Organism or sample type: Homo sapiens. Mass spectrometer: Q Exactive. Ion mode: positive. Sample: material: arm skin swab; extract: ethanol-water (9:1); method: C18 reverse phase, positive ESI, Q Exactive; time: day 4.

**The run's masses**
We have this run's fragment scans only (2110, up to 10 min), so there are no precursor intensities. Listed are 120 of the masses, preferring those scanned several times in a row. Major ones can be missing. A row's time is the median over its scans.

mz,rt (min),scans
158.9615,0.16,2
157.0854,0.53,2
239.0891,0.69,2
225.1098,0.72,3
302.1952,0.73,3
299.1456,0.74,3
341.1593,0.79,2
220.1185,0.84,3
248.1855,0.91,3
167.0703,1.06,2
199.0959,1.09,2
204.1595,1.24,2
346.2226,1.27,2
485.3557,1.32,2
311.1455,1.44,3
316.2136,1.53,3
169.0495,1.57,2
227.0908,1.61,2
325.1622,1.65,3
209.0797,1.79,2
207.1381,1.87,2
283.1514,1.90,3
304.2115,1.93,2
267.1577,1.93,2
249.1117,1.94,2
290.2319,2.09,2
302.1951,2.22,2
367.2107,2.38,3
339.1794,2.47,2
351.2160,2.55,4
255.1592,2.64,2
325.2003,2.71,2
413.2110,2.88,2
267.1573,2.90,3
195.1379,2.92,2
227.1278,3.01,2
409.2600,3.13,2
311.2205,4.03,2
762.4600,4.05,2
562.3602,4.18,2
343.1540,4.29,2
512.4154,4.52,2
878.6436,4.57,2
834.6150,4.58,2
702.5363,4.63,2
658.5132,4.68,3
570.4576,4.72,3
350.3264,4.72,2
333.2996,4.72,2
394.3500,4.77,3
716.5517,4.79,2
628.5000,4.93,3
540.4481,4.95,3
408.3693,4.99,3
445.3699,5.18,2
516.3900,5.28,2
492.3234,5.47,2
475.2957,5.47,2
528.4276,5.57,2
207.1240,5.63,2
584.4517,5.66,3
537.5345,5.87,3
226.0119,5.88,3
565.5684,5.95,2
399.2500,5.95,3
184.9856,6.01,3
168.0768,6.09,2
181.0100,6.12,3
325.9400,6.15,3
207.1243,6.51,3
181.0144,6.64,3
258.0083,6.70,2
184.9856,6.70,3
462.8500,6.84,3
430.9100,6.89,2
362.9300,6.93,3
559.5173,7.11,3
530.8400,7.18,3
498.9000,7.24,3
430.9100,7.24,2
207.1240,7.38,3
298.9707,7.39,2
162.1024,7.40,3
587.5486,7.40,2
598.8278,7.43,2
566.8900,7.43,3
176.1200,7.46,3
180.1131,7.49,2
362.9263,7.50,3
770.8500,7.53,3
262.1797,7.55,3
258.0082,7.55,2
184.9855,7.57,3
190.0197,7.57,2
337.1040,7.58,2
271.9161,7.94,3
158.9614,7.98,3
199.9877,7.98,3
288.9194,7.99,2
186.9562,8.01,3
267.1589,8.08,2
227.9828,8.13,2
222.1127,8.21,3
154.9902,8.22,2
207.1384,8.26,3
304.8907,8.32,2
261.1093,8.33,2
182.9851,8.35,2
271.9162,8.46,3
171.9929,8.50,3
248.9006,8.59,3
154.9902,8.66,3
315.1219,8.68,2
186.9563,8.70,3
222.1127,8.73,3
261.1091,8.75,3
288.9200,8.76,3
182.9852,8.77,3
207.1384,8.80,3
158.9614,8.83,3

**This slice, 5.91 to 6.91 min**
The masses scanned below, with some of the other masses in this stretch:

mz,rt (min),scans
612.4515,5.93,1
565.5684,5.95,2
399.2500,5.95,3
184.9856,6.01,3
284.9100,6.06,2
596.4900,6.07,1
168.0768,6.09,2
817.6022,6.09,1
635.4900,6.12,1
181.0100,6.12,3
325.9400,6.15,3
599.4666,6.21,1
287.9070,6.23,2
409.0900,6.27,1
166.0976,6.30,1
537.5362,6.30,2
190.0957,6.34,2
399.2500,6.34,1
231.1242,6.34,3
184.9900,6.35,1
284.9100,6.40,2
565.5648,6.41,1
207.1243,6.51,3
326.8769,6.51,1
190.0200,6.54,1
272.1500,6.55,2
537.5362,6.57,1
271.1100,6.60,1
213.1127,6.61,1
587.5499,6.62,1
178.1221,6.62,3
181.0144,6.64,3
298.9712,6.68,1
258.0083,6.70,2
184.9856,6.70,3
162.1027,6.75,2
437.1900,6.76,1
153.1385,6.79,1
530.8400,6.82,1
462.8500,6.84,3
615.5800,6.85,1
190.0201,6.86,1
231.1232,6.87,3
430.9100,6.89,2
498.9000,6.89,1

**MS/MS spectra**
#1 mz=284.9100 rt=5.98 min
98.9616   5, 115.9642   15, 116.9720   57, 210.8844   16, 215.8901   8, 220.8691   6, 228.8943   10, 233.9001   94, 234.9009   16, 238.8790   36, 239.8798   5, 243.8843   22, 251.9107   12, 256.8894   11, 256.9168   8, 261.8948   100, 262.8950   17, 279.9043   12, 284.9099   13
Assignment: Reads as inorganic or metal-containing ion. (p = 0.80)

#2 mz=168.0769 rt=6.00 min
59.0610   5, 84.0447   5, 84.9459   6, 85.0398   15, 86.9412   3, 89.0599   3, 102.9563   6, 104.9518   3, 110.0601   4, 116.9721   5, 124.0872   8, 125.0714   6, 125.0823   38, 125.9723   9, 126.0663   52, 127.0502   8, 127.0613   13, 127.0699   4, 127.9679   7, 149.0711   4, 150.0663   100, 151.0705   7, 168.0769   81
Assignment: C7H10N3O2+; most likely C7H9N3O2 as [M+H]+. No structure assigned. (p = 0.86).
Peaks: 59.0610 = C2H7N2+; 84.0447 = C4H6NO+ (C3H4N2O lost); 85.0398 = C3H5N2O+ (C4H5NO lost); 124.0872 = C6H10N3+ (CO2 lost); 125.0714 = C6H9N2O+ (HNCO lost); 126.0663 = C5H8N3O+ (C2H2O lost); 127.0502 = C5H7N2O2+ (C2H3N lost); 150.0663 = C7H8N3O+ (H2O lost); 168.0769 = C7H10N3O2+ precursor

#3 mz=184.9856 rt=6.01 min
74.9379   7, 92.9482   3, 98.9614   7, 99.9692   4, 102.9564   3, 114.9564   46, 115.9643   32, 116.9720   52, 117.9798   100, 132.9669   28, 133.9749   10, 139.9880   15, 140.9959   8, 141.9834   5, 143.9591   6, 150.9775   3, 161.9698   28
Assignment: Reads as inorganic or metal-containing ion. (p = 0.80)

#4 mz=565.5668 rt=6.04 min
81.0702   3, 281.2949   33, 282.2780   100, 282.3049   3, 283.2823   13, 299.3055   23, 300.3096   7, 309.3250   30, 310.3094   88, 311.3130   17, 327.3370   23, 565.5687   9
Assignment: Likely N-[2-(hexadecanoylamino)ethyl]octadecanamide, CCCCCCCCCCCCCCCCCC(=O)NCCNC(=O)CCCCCCCCCCCCCCC or a close isomer (C36H72N2O2, [M+H]+). (p = 0.73). Likely class: Fatty Acyls.
Peaks: 281.2949 = C18H37N2+; 282.2780 = C18H36NO+; 299.3055 = C18H39N2O+; 309.3250 = C20H41N2+; 310.3094 = C20H40NO+; 327.3370 = C20H43N2O+; 565.5687 = C36H73N2O2+ precursor

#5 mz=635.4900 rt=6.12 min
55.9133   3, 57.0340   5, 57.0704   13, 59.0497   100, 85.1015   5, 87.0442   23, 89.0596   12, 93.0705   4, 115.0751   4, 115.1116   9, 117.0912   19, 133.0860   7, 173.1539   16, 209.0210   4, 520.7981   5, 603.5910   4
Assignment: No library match. Formula candidates: C38H67O7+ 0.32. Low-mass fragments fit 89.0596 C4H9O2+, 87.0442 C4H7O2+, 85.1015 C6H13+, 59.0497 C3H7O+, 57.0704 C4H9+.

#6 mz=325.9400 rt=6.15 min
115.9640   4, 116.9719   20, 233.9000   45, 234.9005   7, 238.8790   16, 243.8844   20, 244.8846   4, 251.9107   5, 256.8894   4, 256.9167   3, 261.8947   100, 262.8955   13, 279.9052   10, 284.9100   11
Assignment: Reads as inorganic or metal-containing ion. (p = 0.80)

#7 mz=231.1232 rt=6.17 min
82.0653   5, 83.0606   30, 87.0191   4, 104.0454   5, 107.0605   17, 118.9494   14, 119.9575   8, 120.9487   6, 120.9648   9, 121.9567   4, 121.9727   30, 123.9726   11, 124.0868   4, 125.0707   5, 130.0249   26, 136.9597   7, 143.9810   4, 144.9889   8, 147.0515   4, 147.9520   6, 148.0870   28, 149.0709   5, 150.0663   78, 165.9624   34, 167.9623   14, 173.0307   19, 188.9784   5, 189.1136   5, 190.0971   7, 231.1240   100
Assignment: The ion is C12H15N4O+. A better scan would help confirm this.

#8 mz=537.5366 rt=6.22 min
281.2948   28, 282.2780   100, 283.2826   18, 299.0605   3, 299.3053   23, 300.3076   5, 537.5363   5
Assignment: Tentatively N-[2-(hexadecanoylamino)ethyl]hexadecanamide, CCCCCCCCCCCCCCCC(=O)NCCNC(=O)CCCCCCCCCCCCCCC or a related isomer (C34H68N2O2, [M+H]+). (p = 0.68).
Peaks: 281.2948 = C18H37N2+; 282.2780 = C18H36NO+; 299.3053 = C18H39N2O+; 537.5363 = C34H69N2O2+ precursor

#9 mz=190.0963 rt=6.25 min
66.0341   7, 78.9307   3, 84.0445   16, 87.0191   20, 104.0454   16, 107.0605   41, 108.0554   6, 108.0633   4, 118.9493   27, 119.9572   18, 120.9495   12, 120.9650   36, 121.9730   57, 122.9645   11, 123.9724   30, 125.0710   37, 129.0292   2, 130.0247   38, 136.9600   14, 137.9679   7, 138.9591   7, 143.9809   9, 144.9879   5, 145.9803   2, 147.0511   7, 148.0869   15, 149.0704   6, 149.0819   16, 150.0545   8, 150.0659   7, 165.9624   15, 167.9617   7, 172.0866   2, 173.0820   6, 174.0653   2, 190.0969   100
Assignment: Tentative composition C10H12N3O+. May be an in-source fragment. Much of the strong signal is not assigned to this ion.

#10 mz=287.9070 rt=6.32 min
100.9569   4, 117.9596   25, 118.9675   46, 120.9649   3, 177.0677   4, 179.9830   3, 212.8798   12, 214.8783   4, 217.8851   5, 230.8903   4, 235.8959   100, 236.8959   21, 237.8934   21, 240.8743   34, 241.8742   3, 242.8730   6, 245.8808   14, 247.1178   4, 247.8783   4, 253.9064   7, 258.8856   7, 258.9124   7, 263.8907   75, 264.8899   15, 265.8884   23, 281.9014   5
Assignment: Reads as inorganic or metal-containing ion. (p = 0.80)

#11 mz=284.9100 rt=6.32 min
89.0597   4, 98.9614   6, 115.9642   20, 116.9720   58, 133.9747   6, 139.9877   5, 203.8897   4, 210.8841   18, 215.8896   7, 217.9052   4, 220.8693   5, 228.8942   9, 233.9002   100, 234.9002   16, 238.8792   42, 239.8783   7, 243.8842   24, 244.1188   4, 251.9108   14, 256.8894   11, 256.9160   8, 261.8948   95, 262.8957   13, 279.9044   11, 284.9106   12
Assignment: Reads as inorganic or metal-containing ion. (p = 0.80)

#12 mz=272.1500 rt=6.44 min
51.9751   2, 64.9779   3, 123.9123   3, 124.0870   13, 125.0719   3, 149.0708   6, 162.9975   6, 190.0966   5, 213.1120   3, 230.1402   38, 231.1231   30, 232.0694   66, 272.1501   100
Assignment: Tentative composition C14H18N5O+. Another ion of the same compound would help confirm this. (p = 0.56).
Peaks: 124.0870 = C6H10N3+; 125.0719 = C6H9N2O+; 149.0708 = C8H9N2O+; 190.0966 = C10H12N3O+ (C4H6N2 lost); 230.1402 = C12H16N5+ (C2H2O lost); 231.1231 = C12H15N4O+ (C2H3N lost); 272.1501 = C14H18N5O+ precursor

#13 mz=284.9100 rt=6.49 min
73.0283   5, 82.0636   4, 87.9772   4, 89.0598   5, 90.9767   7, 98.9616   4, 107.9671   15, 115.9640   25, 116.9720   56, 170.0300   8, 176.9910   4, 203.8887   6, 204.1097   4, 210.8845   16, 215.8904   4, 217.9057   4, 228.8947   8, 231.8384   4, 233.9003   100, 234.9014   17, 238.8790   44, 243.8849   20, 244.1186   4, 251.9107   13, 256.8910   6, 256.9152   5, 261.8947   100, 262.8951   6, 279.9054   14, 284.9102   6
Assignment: Reads as inorganic or metal-containing ion. (p = 0.80)

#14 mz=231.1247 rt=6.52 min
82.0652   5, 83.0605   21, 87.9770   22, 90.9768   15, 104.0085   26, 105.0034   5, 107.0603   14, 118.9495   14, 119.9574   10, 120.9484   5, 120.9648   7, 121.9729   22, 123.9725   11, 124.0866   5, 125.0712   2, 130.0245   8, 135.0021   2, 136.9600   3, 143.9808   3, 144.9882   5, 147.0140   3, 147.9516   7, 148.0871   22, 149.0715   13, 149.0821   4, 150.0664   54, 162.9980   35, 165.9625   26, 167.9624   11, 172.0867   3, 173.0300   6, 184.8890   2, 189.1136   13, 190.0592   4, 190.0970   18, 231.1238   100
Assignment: Tentative composition C12H15N4O+. A better scan would help confirm this.

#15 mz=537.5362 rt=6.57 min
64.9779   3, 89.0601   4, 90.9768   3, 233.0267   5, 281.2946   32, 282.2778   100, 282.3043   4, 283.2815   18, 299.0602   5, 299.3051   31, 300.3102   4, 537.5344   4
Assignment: Tentatively N-[2-(hexadecanoylamino)ethyl]hexadecanamide, CCCCCCCCCCCCCCCC(=O)NCCNC(=O)CCCCCCCCCCCCCCC or a related isomer (C34H68N2O2, [M+H]+). (p = 0.67).
Peaks: 281.2946 = C18H37N2+; 282.2778 = C18H36NO+; 299.3051 = C18H39N2O+; 537.5344 = C34H69N2O2+ precursor

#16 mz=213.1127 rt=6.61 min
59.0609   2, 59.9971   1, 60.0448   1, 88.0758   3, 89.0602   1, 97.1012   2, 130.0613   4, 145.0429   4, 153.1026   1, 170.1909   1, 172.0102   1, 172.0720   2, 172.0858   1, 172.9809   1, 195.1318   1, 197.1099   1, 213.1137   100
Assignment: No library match. No formula scored well. Low-mass fragments fit 153.1026 C8H13N2O+, 97.1012 C7H13+, 89.0602 C4H9O2+, 88.0758 C4H10NO+, 60.0448 C2H6NO+, 59.0609 C2H7N2+. Commonly read as 89.0602 (polyethylene glycol unit), though other structures fit.

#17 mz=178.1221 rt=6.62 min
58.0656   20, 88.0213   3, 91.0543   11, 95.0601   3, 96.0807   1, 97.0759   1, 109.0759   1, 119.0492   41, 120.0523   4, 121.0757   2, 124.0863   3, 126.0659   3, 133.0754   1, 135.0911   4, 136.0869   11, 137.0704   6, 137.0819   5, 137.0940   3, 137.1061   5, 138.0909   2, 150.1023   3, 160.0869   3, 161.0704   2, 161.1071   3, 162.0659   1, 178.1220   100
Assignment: C11H16NO+; most likely C11H16NO as [M]+. No structure assigned. A better scan would help confirm this. (p = 0.79).
Peaks: 58.0656 = C3H8N+; 91.0543 = C7H7+ (C4H9NO lost); 119.0492 = C8H7O+ (C3H9N lost); 178.1220 = C11H16NO+ precursor
Possible structures for C11H16NO [M]+ (probability): trimethyl(phenacyl)azanium, C[N+](C)(C)CC(=O)c1ccccc1: 0.29; (3-formylphenyl)methyl-trimethylazanium, C[N+](C)(C)Cc1cccc(C=O)c1: 0.04; (2-formylphenyl)methyl-trimethylazanium, C[N+](C)(C)Cc1ccccc1C=O: 0.03; something else: 0.64

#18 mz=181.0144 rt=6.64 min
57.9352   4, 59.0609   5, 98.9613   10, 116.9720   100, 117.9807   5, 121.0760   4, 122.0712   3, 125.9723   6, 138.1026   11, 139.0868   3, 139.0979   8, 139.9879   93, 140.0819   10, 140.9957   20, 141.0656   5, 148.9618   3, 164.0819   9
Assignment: Likely nickel adduct ion: NiC6H9N3+. (p = 0.54)

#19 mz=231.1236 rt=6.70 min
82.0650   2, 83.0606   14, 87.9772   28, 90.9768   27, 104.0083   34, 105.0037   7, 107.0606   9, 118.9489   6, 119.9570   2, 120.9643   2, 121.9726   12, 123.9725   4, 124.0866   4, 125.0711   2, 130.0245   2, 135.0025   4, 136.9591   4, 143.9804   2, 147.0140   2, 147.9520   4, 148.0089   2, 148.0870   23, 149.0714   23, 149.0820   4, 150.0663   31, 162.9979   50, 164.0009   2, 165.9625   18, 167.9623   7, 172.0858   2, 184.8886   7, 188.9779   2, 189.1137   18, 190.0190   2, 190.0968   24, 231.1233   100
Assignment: The ion is C12H15N4O+. A better scan would help confirm this.

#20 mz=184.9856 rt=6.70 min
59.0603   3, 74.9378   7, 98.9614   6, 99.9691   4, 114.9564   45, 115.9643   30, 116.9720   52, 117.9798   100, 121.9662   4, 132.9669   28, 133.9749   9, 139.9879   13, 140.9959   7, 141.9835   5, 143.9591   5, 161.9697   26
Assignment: Reads as inorganic or metal-containing ion. (p = 0.80)

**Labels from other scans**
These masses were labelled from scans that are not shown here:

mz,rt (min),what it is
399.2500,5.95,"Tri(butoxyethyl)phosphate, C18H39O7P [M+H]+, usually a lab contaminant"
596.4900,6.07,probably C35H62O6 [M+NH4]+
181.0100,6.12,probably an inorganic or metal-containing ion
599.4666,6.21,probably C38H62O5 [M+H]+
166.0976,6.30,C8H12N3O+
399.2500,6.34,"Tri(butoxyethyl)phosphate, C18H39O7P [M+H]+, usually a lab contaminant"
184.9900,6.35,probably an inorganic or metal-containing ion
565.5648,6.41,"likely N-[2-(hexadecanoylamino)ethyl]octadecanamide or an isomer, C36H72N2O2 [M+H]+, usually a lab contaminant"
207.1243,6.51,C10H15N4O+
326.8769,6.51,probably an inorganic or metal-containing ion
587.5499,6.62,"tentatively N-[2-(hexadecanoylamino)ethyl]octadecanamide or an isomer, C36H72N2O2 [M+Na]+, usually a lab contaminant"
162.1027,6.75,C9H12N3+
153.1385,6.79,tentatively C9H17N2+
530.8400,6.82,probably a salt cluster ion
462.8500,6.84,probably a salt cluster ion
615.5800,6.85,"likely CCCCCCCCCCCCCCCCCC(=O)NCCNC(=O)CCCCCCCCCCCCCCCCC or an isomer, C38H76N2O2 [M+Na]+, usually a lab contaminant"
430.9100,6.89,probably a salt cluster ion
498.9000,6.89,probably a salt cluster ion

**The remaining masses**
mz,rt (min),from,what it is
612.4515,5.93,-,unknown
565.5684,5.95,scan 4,"likely N-[2-(hexadecanoylamino)ethyl]octadecanamide or an isomer, C36H72N2O2 [M+H]+, usually a lab contaminant"
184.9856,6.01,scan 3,probably an inorganic or metal-containing ion
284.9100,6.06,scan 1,probably an inorganic or metal-containing ion
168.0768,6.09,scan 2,probably C7H9N3O2 [M+H]+
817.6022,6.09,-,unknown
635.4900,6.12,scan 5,unknown
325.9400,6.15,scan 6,probably an inorganic or metal-containing ion
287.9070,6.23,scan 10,probably an inorganic or metal-containing ion
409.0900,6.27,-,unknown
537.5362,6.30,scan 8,"tentatively N-[2-(hexadecanoylamino)ethyl]hexadecanamide or an isomer, C34H68N2O2 [M+H]+, usually a lab contaminant"
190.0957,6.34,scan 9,tentatively C10H12N3O+ (the spectrum may be mixed)
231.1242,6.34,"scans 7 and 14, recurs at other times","probably C12H15N4O+ (perhaps background, or a peak's tail)"
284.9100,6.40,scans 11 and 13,probably an inorganic or metal-containing ion
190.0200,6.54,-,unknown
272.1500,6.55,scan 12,tentatively C14H18N5O+
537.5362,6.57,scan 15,"tentatively N-[2-(hexadecanoylamino)ethyl]hexadecanamide or an isomer, C34H68N2O2 [M+H]+, usually a lab contaminant"
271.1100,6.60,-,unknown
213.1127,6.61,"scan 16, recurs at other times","unknown (perhaps background, or a peak's tail)"
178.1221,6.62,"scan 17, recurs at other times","probably C11H16NO [M]+ (perhaps background, or a peak's tail)"
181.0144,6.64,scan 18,probably a nickel adduct ion
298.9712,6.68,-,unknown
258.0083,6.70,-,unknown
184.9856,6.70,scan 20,probably an inorganic or metal-containing ion
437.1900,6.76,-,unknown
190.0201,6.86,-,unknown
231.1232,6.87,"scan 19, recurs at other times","probably C12H15N4O+ (perhaps background, or a peak's tail)"